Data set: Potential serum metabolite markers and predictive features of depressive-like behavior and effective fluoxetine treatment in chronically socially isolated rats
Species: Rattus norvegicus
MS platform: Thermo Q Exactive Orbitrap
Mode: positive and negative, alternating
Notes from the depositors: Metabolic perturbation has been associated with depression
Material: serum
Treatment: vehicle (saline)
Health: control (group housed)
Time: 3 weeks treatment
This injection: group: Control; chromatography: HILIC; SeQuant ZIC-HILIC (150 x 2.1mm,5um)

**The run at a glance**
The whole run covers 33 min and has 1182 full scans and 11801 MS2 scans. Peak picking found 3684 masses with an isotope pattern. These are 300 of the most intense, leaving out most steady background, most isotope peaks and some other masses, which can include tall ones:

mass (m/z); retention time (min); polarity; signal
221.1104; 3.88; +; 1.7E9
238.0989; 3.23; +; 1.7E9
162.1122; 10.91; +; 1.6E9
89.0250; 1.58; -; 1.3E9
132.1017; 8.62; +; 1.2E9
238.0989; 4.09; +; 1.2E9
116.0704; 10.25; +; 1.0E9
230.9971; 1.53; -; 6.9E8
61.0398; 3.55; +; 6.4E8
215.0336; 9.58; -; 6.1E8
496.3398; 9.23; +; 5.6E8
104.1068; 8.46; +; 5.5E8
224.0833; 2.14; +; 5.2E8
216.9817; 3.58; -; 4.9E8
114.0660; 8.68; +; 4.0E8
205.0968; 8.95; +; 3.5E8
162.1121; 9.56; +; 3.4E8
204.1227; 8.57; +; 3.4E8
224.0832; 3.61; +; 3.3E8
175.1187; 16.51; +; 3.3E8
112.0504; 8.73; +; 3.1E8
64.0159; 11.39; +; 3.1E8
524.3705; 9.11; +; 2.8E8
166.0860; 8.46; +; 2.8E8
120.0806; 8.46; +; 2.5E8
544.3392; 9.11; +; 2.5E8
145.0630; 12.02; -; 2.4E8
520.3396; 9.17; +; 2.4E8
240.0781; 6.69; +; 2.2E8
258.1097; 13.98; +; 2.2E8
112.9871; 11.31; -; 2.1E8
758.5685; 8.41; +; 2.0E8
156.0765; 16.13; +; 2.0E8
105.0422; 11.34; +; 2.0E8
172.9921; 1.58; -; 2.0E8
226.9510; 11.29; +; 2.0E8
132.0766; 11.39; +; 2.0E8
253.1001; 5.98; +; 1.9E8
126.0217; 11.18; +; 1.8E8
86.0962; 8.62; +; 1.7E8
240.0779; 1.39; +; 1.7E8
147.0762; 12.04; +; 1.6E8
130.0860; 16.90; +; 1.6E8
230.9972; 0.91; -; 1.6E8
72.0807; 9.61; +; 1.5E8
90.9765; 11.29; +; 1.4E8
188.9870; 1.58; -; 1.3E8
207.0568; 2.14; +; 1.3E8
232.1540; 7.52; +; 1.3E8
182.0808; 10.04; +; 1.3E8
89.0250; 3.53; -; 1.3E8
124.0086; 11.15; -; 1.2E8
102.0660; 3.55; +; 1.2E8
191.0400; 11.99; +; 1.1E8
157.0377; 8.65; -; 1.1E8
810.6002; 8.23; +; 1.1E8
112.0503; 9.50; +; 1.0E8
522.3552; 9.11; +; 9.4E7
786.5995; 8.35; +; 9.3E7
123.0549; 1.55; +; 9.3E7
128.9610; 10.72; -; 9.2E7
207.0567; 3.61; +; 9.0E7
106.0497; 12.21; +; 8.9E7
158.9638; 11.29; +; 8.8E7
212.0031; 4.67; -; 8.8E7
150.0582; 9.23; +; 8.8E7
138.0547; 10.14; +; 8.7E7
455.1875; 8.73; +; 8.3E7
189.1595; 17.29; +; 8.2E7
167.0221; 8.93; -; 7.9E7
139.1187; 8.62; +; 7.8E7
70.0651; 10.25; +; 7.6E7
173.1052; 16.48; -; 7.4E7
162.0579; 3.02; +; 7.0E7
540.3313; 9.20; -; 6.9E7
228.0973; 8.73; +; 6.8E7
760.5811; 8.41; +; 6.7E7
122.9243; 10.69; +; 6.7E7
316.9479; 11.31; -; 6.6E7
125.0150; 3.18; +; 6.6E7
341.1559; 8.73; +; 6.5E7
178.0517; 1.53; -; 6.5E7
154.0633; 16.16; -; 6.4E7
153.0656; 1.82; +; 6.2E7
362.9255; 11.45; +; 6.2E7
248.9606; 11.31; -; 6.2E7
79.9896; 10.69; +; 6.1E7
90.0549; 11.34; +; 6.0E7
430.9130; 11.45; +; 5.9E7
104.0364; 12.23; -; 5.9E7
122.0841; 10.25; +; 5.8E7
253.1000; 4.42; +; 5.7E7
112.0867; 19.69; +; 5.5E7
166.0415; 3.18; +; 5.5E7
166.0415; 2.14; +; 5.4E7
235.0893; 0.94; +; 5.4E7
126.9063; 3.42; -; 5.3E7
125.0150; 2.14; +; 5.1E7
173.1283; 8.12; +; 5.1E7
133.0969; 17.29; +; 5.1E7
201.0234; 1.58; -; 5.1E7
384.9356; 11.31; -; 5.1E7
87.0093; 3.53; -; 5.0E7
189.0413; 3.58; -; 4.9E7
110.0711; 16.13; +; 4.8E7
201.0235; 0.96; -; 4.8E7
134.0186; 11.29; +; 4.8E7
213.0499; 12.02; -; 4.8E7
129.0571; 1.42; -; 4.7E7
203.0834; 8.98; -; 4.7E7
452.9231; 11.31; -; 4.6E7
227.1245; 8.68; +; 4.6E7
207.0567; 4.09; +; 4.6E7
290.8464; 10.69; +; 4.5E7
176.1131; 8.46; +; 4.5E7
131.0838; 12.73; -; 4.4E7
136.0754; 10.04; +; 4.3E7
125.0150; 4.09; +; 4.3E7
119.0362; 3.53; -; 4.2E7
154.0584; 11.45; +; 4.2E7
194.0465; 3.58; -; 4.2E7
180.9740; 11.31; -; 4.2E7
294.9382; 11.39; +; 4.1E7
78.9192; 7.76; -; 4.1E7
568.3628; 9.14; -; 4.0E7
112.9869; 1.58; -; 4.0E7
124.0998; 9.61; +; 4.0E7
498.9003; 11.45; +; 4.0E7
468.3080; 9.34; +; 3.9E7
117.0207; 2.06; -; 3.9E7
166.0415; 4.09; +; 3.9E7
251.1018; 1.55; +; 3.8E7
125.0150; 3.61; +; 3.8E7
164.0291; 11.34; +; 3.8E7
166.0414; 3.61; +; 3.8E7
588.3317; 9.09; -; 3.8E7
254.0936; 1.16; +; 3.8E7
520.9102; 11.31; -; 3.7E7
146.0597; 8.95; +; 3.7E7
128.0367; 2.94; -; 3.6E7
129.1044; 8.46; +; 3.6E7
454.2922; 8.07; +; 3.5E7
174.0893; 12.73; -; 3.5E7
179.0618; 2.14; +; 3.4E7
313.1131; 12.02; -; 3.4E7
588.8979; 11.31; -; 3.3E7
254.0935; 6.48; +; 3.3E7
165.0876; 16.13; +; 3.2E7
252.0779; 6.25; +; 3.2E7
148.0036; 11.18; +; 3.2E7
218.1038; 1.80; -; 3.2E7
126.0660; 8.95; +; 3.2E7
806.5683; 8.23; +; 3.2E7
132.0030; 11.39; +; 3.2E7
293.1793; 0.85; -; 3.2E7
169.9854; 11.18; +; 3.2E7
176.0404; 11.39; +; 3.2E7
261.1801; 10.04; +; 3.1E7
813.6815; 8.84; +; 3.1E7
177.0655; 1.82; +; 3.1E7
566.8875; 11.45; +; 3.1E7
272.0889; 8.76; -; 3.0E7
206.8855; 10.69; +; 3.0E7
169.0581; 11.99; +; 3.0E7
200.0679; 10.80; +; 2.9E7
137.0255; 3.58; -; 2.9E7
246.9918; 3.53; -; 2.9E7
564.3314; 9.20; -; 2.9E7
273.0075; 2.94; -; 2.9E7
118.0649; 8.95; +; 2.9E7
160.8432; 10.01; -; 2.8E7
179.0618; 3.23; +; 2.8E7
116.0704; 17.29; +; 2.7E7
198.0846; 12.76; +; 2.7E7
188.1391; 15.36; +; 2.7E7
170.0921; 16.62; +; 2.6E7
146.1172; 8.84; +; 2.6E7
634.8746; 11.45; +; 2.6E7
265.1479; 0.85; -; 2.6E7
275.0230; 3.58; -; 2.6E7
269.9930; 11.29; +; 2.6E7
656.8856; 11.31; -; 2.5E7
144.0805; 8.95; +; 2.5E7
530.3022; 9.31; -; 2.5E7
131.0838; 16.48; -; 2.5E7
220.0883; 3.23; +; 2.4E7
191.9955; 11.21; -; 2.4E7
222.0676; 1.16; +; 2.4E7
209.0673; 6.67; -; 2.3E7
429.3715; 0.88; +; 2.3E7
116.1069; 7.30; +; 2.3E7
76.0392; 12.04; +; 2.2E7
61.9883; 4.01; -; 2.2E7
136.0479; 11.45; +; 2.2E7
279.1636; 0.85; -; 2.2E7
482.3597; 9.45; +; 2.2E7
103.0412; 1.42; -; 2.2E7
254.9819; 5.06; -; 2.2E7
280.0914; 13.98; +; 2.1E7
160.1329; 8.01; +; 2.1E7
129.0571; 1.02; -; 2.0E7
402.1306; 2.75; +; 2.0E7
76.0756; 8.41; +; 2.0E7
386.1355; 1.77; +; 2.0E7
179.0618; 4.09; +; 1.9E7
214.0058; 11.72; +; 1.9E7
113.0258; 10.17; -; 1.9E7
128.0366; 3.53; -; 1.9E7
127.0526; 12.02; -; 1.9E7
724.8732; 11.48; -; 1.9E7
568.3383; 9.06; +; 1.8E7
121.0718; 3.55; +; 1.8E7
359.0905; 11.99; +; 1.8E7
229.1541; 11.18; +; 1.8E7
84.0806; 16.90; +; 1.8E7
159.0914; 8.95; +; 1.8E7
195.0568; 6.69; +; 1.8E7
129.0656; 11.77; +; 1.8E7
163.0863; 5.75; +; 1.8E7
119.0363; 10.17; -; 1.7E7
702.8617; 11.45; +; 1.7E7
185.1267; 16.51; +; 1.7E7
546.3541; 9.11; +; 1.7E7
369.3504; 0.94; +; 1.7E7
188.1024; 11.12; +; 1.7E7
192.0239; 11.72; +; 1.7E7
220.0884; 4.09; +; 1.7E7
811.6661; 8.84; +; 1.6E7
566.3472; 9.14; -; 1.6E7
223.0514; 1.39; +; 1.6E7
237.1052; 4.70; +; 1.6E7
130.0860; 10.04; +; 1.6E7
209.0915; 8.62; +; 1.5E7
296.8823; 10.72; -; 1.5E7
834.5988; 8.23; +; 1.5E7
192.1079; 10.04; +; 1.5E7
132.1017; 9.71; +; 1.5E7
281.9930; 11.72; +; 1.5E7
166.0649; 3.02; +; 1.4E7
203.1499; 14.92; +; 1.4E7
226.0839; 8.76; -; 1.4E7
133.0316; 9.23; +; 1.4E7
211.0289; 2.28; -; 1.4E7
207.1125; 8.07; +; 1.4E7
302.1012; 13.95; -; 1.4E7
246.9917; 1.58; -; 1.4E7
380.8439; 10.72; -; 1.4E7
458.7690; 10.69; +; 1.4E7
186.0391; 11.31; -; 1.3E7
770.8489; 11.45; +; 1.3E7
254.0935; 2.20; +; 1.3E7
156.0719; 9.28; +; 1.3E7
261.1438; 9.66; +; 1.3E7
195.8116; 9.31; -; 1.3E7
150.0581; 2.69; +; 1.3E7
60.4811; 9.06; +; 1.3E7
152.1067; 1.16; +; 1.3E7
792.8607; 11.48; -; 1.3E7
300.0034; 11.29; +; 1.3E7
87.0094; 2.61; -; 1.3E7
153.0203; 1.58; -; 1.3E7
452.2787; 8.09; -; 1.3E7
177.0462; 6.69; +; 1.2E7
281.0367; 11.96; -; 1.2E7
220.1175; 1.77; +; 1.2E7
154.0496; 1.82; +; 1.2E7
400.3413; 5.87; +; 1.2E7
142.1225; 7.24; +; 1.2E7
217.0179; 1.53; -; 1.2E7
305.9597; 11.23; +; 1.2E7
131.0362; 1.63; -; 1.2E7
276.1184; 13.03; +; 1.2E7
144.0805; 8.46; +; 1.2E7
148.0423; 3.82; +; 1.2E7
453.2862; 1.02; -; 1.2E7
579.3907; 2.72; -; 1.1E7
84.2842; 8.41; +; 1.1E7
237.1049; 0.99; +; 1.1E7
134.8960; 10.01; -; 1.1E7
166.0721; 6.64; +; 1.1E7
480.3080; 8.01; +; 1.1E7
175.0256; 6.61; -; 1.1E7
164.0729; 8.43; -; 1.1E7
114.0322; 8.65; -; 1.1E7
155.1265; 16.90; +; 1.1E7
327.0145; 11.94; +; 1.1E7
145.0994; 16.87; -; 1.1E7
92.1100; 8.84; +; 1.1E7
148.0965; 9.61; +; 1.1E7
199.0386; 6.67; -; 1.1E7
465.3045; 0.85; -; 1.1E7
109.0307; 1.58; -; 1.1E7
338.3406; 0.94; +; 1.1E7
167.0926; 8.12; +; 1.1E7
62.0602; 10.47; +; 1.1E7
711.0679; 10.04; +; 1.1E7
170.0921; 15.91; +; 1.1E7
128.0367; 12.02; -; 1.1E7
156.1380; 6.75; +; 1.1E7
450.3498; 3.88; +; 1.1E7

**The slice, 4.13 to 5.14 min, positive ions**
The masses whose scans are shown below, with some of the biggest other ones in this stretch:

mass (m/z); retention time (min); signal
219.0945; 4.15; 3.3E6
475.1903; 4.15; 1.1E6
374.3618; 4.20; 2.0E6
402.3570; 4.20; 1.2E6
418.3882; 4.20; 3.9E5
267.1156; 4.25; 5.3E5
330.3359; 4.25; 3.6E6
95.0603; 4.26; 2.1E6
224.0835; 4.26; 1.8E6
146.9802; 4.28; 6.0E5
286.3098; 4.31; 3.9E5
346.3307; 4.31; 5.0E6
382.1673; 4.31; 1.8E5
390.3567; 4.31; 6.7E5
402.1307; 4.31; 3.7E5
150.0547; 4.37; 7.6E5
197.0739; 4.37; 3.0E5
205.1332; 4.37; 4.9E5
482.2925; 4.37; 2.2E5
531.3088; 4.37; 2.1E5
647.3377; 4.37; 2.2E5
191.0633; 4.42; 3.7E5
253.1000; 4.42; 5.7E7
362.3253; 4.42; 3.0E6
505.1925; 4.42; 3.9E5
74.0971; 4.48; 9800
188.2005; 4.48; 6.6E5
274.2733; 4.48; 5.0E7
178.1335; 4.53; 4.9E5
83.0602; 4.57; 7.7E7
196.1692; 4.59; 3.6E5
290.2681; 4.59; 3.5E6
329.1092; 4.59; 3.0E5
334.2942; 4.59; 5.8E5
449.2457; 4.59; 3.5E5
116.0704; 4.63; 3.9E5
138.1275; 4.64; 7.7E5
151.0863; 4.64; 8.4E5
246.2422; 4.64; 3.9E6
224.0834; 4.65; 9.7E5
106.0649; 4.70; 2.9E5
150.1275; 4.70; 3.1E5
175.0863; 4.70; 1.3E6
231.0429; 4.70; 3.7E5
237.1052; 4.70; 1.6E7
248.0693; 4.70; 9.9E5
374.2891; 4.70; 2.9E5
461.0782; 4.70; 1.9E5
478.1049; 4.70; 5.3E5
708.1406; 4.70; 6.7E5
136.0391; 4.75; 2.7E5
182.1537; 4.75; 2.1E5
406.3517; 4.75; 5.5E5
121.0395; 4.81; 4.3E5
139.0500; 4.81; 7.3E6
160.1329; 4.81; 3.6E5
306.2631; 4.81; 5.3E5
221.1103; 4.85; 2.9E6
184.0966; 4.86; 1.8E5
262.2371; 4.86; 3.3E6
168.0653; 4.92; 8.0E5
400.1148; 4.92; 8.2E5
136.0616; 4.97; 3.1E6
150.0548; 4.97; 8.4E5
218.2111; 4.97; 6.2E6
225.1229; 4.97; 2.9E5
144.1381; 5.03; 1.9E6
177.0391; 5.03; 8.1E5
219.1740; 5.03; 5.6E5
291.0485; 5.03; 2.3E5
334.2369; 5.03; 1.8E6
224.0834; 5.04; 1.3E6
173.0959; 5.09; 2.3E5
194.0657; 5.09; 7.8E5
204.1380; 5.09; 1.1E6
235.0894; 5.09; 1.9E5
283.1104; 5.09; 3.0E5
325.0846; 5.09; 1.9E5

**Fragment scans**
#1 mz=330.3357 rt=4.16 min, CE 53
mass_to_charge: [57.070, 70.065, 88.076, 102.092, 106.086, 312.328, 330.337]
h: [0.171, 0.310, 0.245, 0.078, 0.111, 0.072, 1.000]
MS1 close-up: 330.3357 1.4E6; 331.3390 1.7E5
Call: Ion formula C20H44NO2+; adduct and structure open.
Peak assignments: 330.337 precursor; 312.328 C20H42NO+ loss of H2O; 57.070 C4H9+

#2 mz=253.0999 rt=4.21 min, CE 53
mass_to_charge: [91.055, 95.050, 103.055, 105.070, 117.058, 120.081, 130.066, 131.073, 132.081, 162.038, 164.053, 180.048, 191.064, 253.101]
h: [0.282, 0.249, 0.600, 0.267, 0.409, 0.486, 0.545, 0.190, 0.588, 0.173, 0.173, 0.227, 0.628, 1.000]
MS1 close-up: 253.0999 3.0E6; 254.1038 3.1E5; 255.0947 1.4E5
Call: Ion C12H17N2O2S+, likely [M+H]+ of C12H16N2O2S; structure open.
Peak assignments: 253.101 precursor; 191.064 C10H11N2S+ loss of C2H6O2; 180.048 C9H10NOS+ loss of C3H7NO; 164.053 C9H10NS+ loss of C3H7NO2; 162.038 C9H8NS+ loss of C3H9NO2; 132.081 C9H10N+ loss of C3H7NO2S; 131.073 C9H9N+•; 130.066 C9H8N+ loss of C3H9NO2S; 120.081 C8H10N+ loss of C4H7NO2S; 117.058 C8H7N+•; 105.070 C8H9+ loss of C4H8N2O2S; 103.055 C8H7+ loss of C4H10N2O2S; 95.050 C6H7O+ loss of C6H10N2OS; 91.055 C7H7+ loss of C5H10N2O2S

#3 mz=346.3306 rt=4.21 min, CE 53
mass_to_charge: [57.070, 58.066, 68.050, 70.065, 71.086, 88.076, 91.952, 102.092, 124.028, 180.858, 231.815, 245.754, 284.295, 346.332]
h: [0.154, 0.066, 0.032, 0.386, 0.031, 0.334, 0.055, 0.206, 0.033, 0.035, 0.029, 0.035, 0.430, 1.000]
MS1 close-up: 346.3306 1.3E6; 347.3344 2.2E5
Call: Tentatively 2-[2-(2-hydroxyethoxy)ethyl-tetradecylamino]ethanol, CCCCCCCCCCCCCCN(CCO)CCOCCO or a related isomer (C20H43NO3, [M+H]+).
Peak assignments: 346.332 precursor; 284.295 C18H38NO+ loss of C2H6O2; 102.092 C5H12NO+; 88.076 C4H10NO+; 71.086 C5H11+; 70.065 C4H8N+; 68.050 C4H6N+; 58.066 C3H8N+; 57.070 C4H9+

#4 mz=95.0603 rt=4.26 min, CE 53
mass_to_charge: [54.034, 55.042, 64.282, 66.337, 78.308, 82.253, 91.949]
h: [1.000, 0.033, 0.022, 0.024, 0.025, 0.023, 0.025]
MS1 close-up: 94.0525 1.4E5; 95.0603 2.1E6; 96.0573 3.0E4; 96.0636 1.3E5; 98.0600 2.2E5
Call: Ion formula C5H7N2+; adduct and structure open.
Peak assignments: 54.034 C3H4N+ loss of C2H3N

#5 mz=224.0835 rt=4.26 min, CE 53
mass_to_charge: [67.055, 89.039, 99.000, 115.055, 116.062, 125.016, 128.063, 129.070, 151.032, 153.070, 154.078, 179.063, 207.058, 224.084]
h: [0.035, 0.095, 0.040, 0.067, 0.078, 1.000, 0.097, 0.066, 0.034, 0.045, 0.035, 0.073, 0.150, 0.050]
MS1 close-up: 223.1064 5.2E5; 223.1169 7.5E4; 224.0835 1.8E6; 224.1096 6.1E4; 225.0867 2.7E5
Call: Formula C12H14ClNO, ion [M+H]+. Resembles Norketamine (NC1(c2ccccc2Cl)CCCCC1=O) but not peak for peak; possibly an isomer. Class: Benzenoids > Benzene and substituted derivatives.
Peak assignments: 224.084 precursor; 207.058 C12H12ClO+ loss of NH3; 179.063 C11H12Cl+ loss of CH3NO; 151.032 C9H8Cl+ loss of C3H7NO; 129.070 C10H9+ loss of C2H6ClNO; 125.016 C7H6Cl+ loss of C5H9NO; 115.055 C9H7+ loss of C3H8ClNO; 67.055 C5H7+ loss of C7H8ClNO

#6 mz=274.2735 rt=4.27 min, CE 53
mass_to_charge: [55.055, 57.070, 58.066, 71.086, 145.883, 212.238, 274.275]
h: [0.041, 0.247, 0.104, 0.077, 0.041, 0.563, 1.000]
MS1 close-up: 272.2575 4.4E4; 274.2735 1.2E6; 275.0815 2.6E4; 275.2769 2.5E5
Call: Ion formula C16H36NO2+; adduct and structure open.
Peak assignments: 274.275 precursor; 212.238 C14H30N+ loss of C2H6O2; 71.086 C5H11+; 58.066 C3H8N+; 57.070 C4H9+; 55.055 C4H7+

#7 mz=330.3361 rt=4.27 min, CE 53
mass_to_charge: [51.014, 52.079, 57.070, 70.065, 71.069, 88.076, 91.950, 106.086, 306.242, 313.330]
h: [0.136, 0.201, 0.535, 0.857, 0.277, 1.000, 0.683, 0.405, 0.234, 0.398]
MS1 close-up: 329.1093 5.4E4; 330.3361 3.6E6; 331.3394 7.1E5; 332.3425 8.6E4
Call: Ion formula C20H44NO2+; adduct and structure open.
Peak assignments: 57.070 C4H9+

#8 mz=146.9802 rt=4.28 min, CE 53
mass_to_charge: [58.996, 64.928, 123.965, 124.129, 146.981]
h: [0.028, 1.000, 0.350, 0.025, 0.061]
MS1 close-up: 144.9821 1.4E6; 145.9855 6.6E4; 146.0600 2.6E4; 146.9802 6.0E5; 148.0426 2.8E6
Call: Likely inorganic or metal-containing ion.

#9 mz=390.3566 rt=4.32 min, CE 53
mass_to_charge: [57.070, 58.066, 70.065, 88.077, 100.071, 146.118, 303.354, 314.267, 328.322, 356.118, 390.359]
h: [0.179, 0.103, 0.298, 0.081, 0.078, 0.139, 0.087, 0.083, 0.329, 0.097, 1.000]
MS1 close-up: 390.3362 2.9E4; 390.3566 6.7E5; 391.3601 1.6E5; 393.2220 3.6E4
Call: Best ion formula, uncertain: C22H48NO4+.
Ranked candidates for C22H47NO4 [M+H]+: 13% CCCCCCCCCCCCCCN(CCOCCO)CCOCCO; 6% CCCCCCCCCCCCN(CCCOCCO)CCCOCCO; 81% something else
Peak assignments: 390.359 precursor; 328.322 C20H42NO2+ loss of C2H6O2; 146.118 C7H16NO2+; 88.077 C4H10NO+; 70.065 C4H8N+; 58.066 C3H8N+; 57.070 C4H9+

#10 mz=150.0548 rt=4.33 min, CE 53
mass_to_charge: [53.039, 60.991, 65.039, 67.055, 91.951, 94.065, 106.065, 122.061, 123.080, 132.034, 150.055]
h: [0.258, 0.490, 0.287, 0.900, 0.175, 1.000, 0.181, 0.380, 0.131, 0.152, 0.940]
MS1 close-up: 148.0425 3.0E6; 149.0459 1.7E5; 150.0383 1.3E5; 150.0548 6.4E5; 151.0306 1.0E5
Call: Likely Pyridoxal, Cc1ncc(CO)c(C=O)c1O (C8H9NO3, [M+H-H2O]+). Class: Pyridines and derivatives.
Ranked candidates for C8H9NO3 [M+H-H2O]+: 74% Pyridoxal, Cc1ncc(CO)c(C=O)c1O; 26% something else
Peak assignments: 150.055 precursor; 122.061 C7H8NO+ loss of CO; 106.065 C7H8N+ loss of CO2; 94.065 C6H8N+ loss of C2O2; 67.055 C5H7+ loss of C3HNO2; 65.039 C5H5+ loss of C3H3NO2; 53.039 C4H5+ loss of C4H3NO2

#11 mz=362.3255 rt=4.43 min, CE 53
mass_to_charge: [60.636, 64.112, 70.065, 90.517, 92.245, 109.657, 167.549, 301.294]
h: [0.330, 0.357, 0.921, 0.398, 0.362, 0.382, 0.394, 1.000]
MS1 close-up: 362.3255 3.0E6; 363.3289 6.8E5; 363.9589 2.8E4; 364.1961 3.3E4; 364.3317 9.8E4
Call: Ion formula C20H44NO4+; adduct and structure open. A better scan would help confirm this. Much of the strong signal is not assigned to this ion.

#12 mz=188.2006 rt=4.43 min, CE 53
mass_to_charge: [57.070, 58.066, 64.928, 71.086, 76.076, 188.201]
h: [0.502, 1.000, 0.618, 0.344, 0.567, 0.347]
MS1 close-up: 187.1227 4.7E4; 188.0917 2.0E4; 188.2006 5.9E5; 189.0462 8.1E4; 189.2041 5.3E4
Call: Ion C11H26NO+, likely [M+H]+ of C11H25NO; structure open. Class: Organonitrogen compounds.
Peak assignments: 188.201 precursor; 76.076 C3H10NO+ loss of C8H16; 71.086 C5H11+ loss of C6H15NO; 58.066 C3H8N+ loss of C8H18O; 57.070 C4H9+ loss of C7H17NO

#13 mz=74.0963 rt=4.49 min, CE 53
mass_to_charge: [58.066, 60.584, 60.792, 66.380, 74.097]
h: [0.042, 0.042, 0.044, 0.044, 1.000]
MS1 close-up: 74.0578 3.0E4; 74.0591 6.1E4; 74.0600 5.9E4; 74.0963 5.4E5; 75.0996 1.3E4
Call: Ion formula C4H12N+; adduct and structure open. A better scan would help confirm this.

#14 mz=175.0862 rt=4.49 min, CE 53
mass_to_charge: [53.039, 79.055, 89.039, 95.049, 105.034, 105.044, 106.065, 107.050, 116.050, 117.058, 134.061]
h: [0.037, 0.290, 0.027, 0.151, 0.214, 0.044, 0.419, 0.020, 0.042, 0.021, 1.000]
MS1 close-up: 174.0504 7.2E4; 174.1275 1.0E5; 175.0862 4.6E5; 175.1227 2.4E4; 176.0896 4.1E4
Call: Ion formula C10H11N2O+; adduct and structure open.
Peak assignments: 134.061 C8H8NO+ loss of C2H3N; 116.050 C8H6N+ loss of C2H5NO; 106.065 C7H8N+ loss of C3H3NO; 105.044 C6H5N2+ loss of C4H6O; 105.034 C7H5O+ loss of C3H6N2; 95.049 C6H7O+ loss of C4H4N2; 79.055 C6H7+ loss of C4H4N2O

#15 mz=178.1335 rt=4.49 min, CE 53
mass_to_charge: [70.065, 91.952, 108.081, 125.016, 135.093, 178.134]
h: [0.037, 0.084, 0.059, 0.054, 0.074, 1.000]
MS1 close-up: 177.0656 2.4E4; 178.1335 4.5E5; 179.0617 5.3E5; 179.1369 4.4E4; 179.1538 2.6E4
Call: Best ion formula, uncertain: C10H16N3+.
Ranked candidates for C10H15N3 [M+H]+: 12% C=C(C)c1nc2c([nH]1)CN(C)CC2; 6% 4-piperazin-1-ylaniline, Nc1ccc(N2CCNCC2)cc1; 4% CC1=NN=C(C2=CCN(C)CC2)C1; 78% something else
Peak assignments: 178.134 precursor; 135.093 C8H11N2+ loss of C2H5N; 108.081 C7H10N+ loss of C3H6N2; 70.065 C4H8N+ loss of C6H8N2

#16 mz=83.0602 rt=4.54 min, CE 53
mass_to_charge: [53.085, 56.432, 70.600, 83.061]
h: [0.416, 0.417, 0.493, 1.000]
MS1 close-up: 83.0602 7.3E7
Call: Ion formula C4H7N2+; adduct and structure open. A better scan would help confirm this. Much of the strong signal is not assigned to this ion.

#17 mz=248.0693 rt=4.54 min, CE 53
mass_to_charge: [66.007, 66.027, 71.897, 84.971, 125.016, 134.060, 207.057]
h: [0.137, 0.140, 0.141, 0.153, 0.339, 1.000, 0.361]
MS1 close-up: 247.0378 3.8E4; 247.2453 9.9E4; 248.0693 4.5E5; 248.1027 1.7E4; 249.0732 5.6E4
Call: Formula: undetermined. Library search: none.

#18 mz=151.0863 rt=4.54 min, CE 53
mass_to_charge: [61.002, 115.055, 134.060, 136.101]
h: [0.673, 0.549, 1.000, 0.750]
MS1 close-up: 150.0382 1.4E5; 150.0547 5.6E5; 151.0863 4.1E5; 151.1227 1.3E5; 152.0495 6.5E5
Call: Ion formula C8H11N2O+; adduct and structure open.

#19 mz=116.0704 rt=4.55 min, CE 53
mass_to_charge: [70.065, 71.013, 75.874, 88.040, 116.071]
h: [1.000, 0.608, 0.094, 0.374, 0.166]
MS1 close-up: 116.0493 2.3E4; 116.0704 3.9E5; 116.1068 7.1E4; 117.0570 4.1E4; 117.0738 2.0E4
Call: Ion C5H10NO2+, likely [M+H]+ of C5H9NO2; structure open. Class: Carboxylic acids and derivatives.
Ranked candidates for C5H9NO2 [M+H]+: 41% Proline, O=C(O)C1CCCN1; 59% something else
Peak assignments: 116.071 precursor; 88.040 C3H6NO2+ loss of C2H4; 71.013 C3H3O2+ loss of C2H7N; 70.065 C4H8N+ loss of CH2O2

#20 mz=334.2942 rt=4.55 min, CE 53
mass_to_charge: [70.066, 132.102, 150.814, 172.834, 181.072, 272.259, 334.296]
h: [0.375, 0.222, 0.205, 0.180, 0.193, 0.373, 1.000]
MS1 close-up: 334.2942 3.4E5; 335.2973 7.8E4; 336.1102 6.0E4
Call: Best ion formula, uncertain: C18H40NO4+.
Ranked candidates: 7% 9,18-dihydroxyoctadecanoic acid, O=C(O)CCCCCCCC(O)CCCCCCCCCO as [M+NH4]+; 3% 2-[2-[decyl-[2-(2-hydroxyethoxy)ethyl]amino]ethoxy]ethanol, CCCCCCCCCCN(CCOCCO)CCOCCO as [M+H]+; 90% something else
Peak assignments: 334.296 precursor; 272.259 C16H34NO2+ loss of C2H6O2; 132.102 C6H14NO2+; 70.066 C4H8N+

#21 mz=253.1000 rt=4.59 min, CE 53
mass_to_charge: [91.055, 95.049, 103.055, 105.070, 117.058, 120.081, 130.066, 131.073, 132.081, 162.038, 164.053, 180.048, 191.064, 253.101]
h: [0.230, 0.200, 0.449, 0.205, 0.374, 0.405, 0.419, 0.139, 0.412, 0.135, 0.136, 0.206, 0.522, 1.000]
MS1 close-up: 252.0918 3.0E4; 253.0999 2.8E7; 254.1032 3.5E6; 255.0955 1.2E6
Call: Ion C12H17N2O2S+, likely [M+H]+ of C12H16N2O2S; structure open.
Peak assignments: 253.101 precursor; 191.064 C10H11N2S+ loss of C2H6O2; 180.048 C9H10NOS+ loss of C3H7NO; 164.053 C9H10NS+ loss of C3H7NO2; 162.038 C9H8NS+ loss of C3H9NO2; 132.081 C9H10N+ loss of C3H7NO2S; 131.073 C9H9N+•; 130.066 C9H8N+ loss of C3H9NO2S; 120.081 C8H10N+ loss of C4H7NO2S; 117.058 C8H7N+•; 105.070 C8H9+ loss of C4H8N2O2S; 103.055 C8H7+ loss of C4H10N2O2S; 95.049 C6H7O+ loss of C6H10N2OS; 91.055 C7H7+ loss of C5H10N2O2S

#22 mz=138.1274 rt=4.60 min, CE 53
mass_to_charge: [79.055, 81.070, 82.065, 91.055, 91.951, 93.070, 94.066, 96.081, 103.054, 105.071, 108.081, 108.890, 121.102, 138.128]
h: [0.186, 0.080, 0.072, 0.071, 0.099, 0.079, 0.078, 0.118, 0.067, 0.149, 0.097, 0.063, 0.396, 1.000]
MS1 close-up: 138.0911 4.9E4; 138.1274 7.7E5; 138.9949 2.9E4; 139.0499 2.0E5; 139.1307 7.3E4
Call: Ion formula C9H16N+; adduct and structure open.
Peak assignments: 138.128 precursor; 121.102 C9H13+ loss of NH3; 108.081 C7H10N+ loss of C2H6; 96.081 C6H10N+ loss of C3H6; 94.066 C6H8N+ loss of C3H8; 93.070 C7H9+ loss of C2H7N; 82.065 C5H8N+ loss of C4H8; 81.070 C6H9+ loss of C3H7N; 79.055 C6H7+ loss of C3H9N

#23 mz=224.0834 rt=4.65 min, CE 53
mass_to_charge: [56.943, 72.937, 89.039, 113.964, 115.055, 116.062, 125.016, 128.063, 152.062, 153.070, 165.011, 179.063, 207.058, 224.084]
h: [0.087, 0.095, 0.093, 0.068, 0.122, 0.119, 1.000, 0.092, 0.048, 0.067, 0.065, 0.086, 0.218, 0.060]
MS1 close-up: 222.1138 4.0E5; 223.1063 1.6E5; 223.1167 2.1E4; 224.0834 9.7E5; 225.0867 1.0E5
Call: Ion formula C12H15ClNO+; adduct and structure open. Class: Benzene and substituted derivatives.
Peak assignments: 224.084 precursor; 207.058 C12H12ClO+ loss of NH3; 179.063 C11H12Cl+ loss of CH3NO; 165.011 C9H6ClO+ loss of C3H9N; 125.016 C7H6Cl+ loss of C5H9NO; 116.062 C9H8+•; 115.055 C9H7+ loss of C3H8ClNO; 89.039 C7H5+ loss of C5H10ClNO

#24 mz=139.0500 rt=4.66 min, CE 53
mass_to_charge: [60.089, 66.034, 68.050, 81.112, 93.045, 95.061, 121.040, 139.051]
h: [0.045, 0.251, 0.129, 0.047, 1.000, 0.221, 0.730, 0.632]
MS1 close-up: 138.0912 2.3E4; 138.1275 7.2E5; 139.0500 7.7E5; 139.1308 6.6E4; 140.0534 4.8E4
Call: [M+H]+, C6H6N2O2, O=C(O)C=Cc1cnc[nH]1, Urocanic acid [level 2]. Compound class: Organoheterocyclic compounds > Azoles.
Peak assignments: 139.051 precursor; 121.040 C6H5N2O+ loss of H2O; 95.061 C5H7N2+ loss of CO2; 93.045 C5H5N2+ loss of CH2O2; 68.050 C4H6N+ loss of C2HNO2; 66.034 C4H4N+ loss of C2H3NO2

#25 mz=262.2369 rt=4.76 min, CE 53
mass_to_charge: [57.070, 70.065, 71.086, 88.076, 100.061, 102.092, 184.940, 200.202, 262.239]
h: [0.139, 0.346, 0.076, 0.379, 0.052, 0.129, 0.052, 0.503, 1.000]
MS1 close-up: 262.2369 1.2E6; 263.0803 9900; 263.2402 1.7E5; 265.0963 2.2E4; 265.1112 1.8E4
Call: Ion formula C14H32NO3+; adduct and structure open. Class: Organonitrogen compounds.
Peak assignments: 262.239 precursor; 200.202 C12H26NO+ loss of C2H6O2; 102.092 C5H12NO+ loss of C9H20O2; 88.076 C4H10NO+ loss of C10H22O2; 71.086 C5H11+ loss of C9H21NO3; 70.065 C4H8N+; 57.070 C4H9+

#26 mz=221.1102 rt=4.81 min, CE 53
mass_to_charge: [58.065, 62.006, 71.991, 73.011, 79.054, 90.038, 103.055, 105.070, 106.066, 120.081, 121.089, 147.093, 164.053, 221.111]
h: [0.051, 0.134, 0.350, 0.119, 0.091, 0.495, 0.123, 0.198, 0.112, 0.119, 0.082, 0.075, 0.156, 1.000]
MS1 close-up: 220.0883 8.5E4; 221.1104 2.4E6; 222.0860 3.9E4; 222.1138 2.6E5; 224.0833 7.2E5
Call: Level 2: Xylazine | C12H16N2S | [M+H]+ | c1(C)cccc(C)c1NC1=NCCCS1. Compound class: Benzene and substituted derivatives.
Peak assignments: 221.111 precursor; 164.053 C9H10NS+ loss of C3H7N; 147.093 C9H11N2+ loss of C3H6S; 121.089 C8H11N+•; 120.081 C8H10N+ from *Nc1c(C)cccc1C; 106.066 C7H8N+ loss of C5H9NS; 105.070 C8H9+ from *c1c(C)cccc1C; 103.055 C8H7+ loss of C4H10N2S; 90.038 C3H8NS+ loss of C9H9N; 73.011 C3H5S+ loss of C9H12N2; 71.991 C2H2NS+ loss of C10H15N; 62.006 CH4NS+ loss of C11H13N; 58.065 C3H8N+ loss of C9H9NS

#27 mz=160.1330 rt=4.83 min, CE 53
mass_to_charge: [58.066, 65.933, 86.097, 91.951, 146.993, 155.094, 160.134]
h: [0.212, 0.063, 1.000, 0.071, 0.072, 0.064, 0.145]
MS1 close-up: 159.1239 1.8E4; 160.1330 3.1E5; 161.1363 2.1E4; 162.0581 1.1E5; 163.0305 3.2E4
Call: Ion formula C8H18NO2+; adduct and structure open.
Peak assignments: 160.134 precursor; 86.097 C5H12N+ loss of C3H6O2; 58.066 C3H8N+ loss of C5H10O2

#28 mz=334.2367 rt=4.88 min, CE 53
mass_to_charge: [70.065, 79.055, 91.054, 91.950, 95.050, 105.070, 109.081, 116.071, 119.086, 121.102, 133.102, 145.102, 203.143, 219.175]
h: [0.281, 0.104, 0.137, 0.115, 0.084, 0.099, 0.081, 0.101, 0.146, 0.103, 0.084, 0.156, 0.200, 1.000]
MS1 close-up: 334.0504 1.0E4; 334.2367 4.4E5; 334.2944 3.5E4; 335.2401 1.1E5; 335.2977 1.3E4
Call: Ion C20H32NO3+, likely [M+H]+ of C20H31NO3; structure open.
Ranked candidates for C20H31NO3 [M+H]+: 19% CC(C)(C)c1cc(CN2CCCC2C(=O)O)cc(C(C)(C)C)c1O (in silico); 81% something else
Peak assignments: 219.175 C15H23O+ loss of C5H9NO2; 203.143 C14H19O+ loss of C6H13NO2; 145.102 C11H13+ loss of C9H19NO3; 133.102 C10H13+; 121.102 C9H13+; 119.086 C9H11+; 116.071 C5H10NO2+; 105.070 C8H9+; 95.050 C6H7O+; 91.054 C7H7+; 79.055 C6H7+; 70.065 C4H8N+

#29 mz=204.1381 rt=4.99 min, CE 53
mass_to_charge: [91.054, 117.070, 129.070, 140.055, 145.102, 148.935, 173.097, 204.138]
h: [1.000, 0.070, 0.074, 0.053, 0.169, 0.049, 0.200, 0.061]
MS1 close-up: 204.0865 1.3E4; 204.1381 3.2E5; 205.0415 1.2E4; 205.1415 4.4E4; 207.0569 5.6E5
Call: Ion formula C13H18NO+; adduct and structure open.
Peak assignments: 204.138 precursor; 173.097 C12H13O+ loss of CH5N; 145.102 C11H13+ loss of C2H5NO; 129.070 C10H9+ loss of C3H9NO; 117.070 C9H9+ loss of C4H9NO; 91.054 C7H7+ loss of C6H11NO

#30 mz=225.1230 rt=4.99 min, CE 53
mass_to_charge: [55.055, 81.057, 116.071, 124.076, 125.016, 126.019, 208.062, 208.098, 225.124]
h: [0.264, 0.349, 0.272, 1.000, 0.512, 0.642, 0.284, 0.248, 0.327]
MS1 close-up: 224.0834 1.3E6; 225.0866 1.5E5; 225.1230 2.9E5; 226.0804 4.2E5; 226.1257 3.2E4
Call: Ion formula C11H17N2O3+; adduct and structure open.
Peak assignments: 225.124 precursor; 208.098 C11H14NO3+ loss of NH3; 126.019 C5H4NO3+ loss of C6H13N; 124.076 C7H10NO+ loss of C4H7NO2; 116.071 C5H10NO2+ loss of C6H7NO; 55.055 C4H7+ loss of C7H10N2O3

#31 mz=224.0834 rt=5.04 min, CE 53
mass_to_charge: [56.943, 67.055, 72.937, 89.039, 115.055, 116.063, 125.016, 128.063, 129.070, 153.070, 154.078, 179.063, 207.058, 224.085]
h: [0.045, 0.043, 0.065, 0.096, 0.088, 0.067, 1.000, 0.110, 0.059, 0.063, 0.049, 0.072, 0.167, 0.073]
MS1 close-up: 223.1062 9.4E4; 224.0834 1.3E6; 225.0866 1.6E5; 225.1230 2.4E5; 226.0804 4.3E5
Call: Ion formula C12H15ClNO+; adduct and structure open. Class: Benzene and substituted derivatives.
Peak assignments: 224.085 precursor; 207.058 C12H12ClO+ loss of NH3; 179.063 C11H12Cl+ loss of CH3NO; 129.070 C10H9+ loss of C2H6ClNO; 128.063 C10H8+•; 125.016 C7H6Cl+ loss of C5H9NO; 115.055 C9H7+ loss of C3H8ClNO; 89.039 C7H5+ loss of C5H10ClNO; 67.055 C5H7+ loss of C7H8ClNO

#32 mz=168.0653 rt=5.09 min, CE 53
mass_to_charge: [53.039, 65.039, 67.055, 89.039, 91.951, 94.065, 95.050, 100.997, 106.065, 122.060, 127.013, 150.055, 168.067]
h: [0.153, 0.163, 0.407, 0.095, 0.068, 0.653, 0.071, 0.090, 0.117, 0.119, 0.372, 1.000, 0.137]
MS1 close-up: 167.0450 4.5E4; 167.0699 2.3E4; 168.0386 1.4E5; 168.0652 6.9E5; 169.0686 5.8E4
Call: Tentative: Pyridoxal (C8H9NO3, [M+H]+), Cc1ncc(CO)c(C=O)c1O, or a close isomer. (Organoheterocyclic compounds > Pyridines and derivatives).
Peak assignments: 168.067 precursor; 150.055 C8H8NO2+ loss of H2O; 122.060 C7H8NO+ loss of CH2O2; 106.065 C7H8N+ loss of CH2O3; 94.065 C6H8N+ loss of C2H2O3; 67.055 C5H7+ loss of C3H3NO3; 65.039 C5H5+ loss of C3H5NO3; 53.039 C4H5+ loss of C4H5NO3

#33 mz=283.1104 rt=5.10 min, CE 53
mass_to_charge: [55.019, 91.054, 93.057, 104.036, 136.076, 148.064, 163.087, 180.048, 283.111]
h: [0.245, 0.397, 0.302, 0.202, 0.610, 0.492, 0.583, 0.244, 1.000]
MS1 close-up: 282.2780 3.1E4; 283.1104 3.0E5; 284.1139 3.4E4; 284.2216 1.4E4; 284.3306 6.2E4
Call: Ion C13H19N2O3S+, likely [M+H]+ of C13H18N2O3S; structure open.
Peak assignments: 283.111 precursor; 180.048 C9H10NOS+ loss of C4H9NO2; 163.087 C9H11N2O+ loss of C4H8O2S; 148.064 C8H8N2O+•; 136.076 C8H10NO+ loss of C5H9NO2S; 93.057 C6H7N+•; 91.054 C7H7+ loss of C6H12N2O3S; 55.019 C3H3O+

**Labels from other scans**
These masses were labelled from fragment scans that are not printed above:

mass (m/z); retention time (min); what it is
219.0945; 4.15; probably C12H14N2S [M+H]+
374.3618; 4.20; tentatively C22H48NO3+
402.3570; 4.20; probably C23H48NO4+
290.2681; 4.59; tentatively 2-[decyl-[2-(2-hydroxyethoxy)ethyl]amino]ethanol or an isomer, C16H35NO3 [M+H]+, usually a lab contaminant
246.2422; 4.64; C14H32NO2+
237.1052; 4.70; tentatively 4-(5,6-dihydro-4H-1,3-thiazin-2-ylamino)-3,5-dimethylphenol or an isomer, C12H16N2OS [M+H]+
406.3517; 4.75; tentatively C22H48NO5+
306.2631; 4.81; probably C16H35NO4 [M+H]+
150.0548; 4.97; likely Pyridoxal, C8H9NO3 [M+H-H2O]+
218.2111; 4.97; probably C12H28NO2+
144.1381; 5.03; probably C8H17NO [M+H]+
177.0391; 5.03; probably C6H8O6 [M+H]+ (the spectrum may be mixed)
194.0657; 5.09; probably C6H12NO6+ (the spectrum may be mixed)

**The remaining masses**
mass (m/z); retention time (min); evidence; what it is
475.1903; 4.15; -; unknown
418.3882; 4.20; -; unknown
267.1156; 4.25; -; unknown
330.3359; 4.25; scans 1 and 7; C20H44NO2+
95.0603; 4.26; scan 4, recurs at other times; C5H7N2+ (perhaps background, or a peak's tail)
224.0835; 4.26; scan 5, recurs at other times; tentatively Norketamine or an isomer, C12H14ClNO [M+H]+ (perhaps background, or a peak's tail)
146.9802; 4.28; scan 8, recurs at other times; probably an inorganic or metal-containing ion (perhaps background, or a peak's tail)
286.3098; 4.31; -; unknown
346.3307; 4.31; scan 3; tentatively 2-[2-(2-hydroxyethoxy)ethyl-tetradecylamino]ethanol or an isomer, C20H43NO3 [M+H]+, usually a lab contaminant
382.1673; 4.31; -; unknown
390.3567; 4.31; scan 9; tentatively C22H48NO4+
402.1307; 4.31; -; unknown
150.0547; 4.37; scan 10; likely Pyridoxal, C8H9NO3 [M+H-H2O]+
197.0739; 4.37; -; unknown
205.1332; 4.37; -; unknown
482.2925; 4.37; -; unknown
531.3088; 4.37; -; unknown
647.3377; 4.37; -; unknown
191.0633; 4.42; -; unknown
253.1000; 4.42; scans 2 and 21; probably C12H16N2O2S [M+H]+
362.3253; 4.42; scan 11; probably C20H44NO4+ (the spectrum may be mixed)
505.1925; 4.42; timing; probably [2M+H]+ of the molecule that gives 253.1000 (C12H16N2O2S)
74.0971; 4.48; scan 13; probably C4H12N+
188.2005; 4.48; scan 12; probably C11H25NO [M+H]+
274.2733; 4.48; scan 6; C16H36NO2+
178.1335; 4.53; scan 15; tentatively C10H16N3+
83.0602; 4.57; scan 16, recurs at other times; probably C4H7N2+ (the spectrum may be mixed) (perhaps background, or a peak's tail)
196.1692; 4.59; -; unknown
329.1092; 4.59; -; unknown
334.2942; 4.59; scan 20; tentatively C18H40NO4+
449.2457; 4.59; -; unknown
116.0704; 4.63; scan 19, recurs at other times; probably C5H9NO2 [M+H]+ (perhaps background, or a peak's tail)
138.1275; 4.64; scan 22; C9H16N+
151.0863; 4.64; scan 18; probably C8H11N2O+
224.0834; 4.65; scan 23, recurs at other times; C12H15ClNO+ (perhaps background, or a peak's tail)
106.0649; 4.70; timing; probably an in-source fragment of the molecule that gives 175.0863 (C10H11N2O+)
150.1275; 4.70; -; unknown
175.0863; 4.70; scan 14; C10H11N2O+
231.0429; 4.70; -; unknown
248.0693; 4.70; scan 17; unknown
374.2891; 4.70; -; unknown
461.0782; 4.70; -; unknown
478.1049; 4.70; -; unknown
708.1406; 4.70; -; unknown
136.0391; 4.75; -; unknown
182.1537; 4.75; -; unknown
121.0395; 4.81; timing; probably [M+H-H2O]+ of the molecule that gives 139.0500 (putatively Urocanic acid)
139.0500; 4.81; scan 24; putatively Urocanic acid, C6H6N2O2 [M+H]+
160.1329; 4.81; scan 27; C8H18NO2+
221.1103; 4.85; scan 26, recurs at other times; putatively Xylazine, C12H16N2S [M+H]+ (perhaps background, or a peak's tail)
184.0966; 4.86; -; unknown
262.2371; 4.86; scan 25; C14H32NO3+
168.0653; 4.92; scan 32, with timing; probably [M+H]+ of the molecule that gives 150.0548 (likely Pyridoxal)
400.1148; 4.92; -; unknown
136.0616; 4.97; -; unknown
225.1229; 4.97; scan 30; C11H17N2O3+
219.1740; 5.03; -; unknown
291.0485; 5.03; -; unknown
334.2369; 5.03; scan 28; probably C20H31NO3 [M+H]+
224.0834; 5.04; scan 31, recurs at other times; C12H15ClNO+ (perhaps background, or a peak's tail)
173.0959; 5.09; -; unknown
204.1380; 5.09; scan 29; C13H18NO+
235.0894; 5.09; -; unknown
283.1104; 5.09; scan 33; probably C13H18N2O3S [M+H]+
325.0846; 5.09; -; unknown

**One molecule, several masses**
- At 4.42 min, 2 masses probably come from one molecule, C12H16N2O2S: 253.1000 [M+H]+ and 505.1925 [2M+H]+.
- At 4.81 min, 2 masses probably come from one molecule, putatively Urocanic acid (C6H6N2O2): 139.0500 [M+H]+ and 121.0395 [M+H-H2O]+.
- At 4.97 min, 2 masses probably come from one molecule, likely Pyridoxal (C8H9NO3): 150.0548 [M+H-H2O]+ and 168.0653 [M+H]+.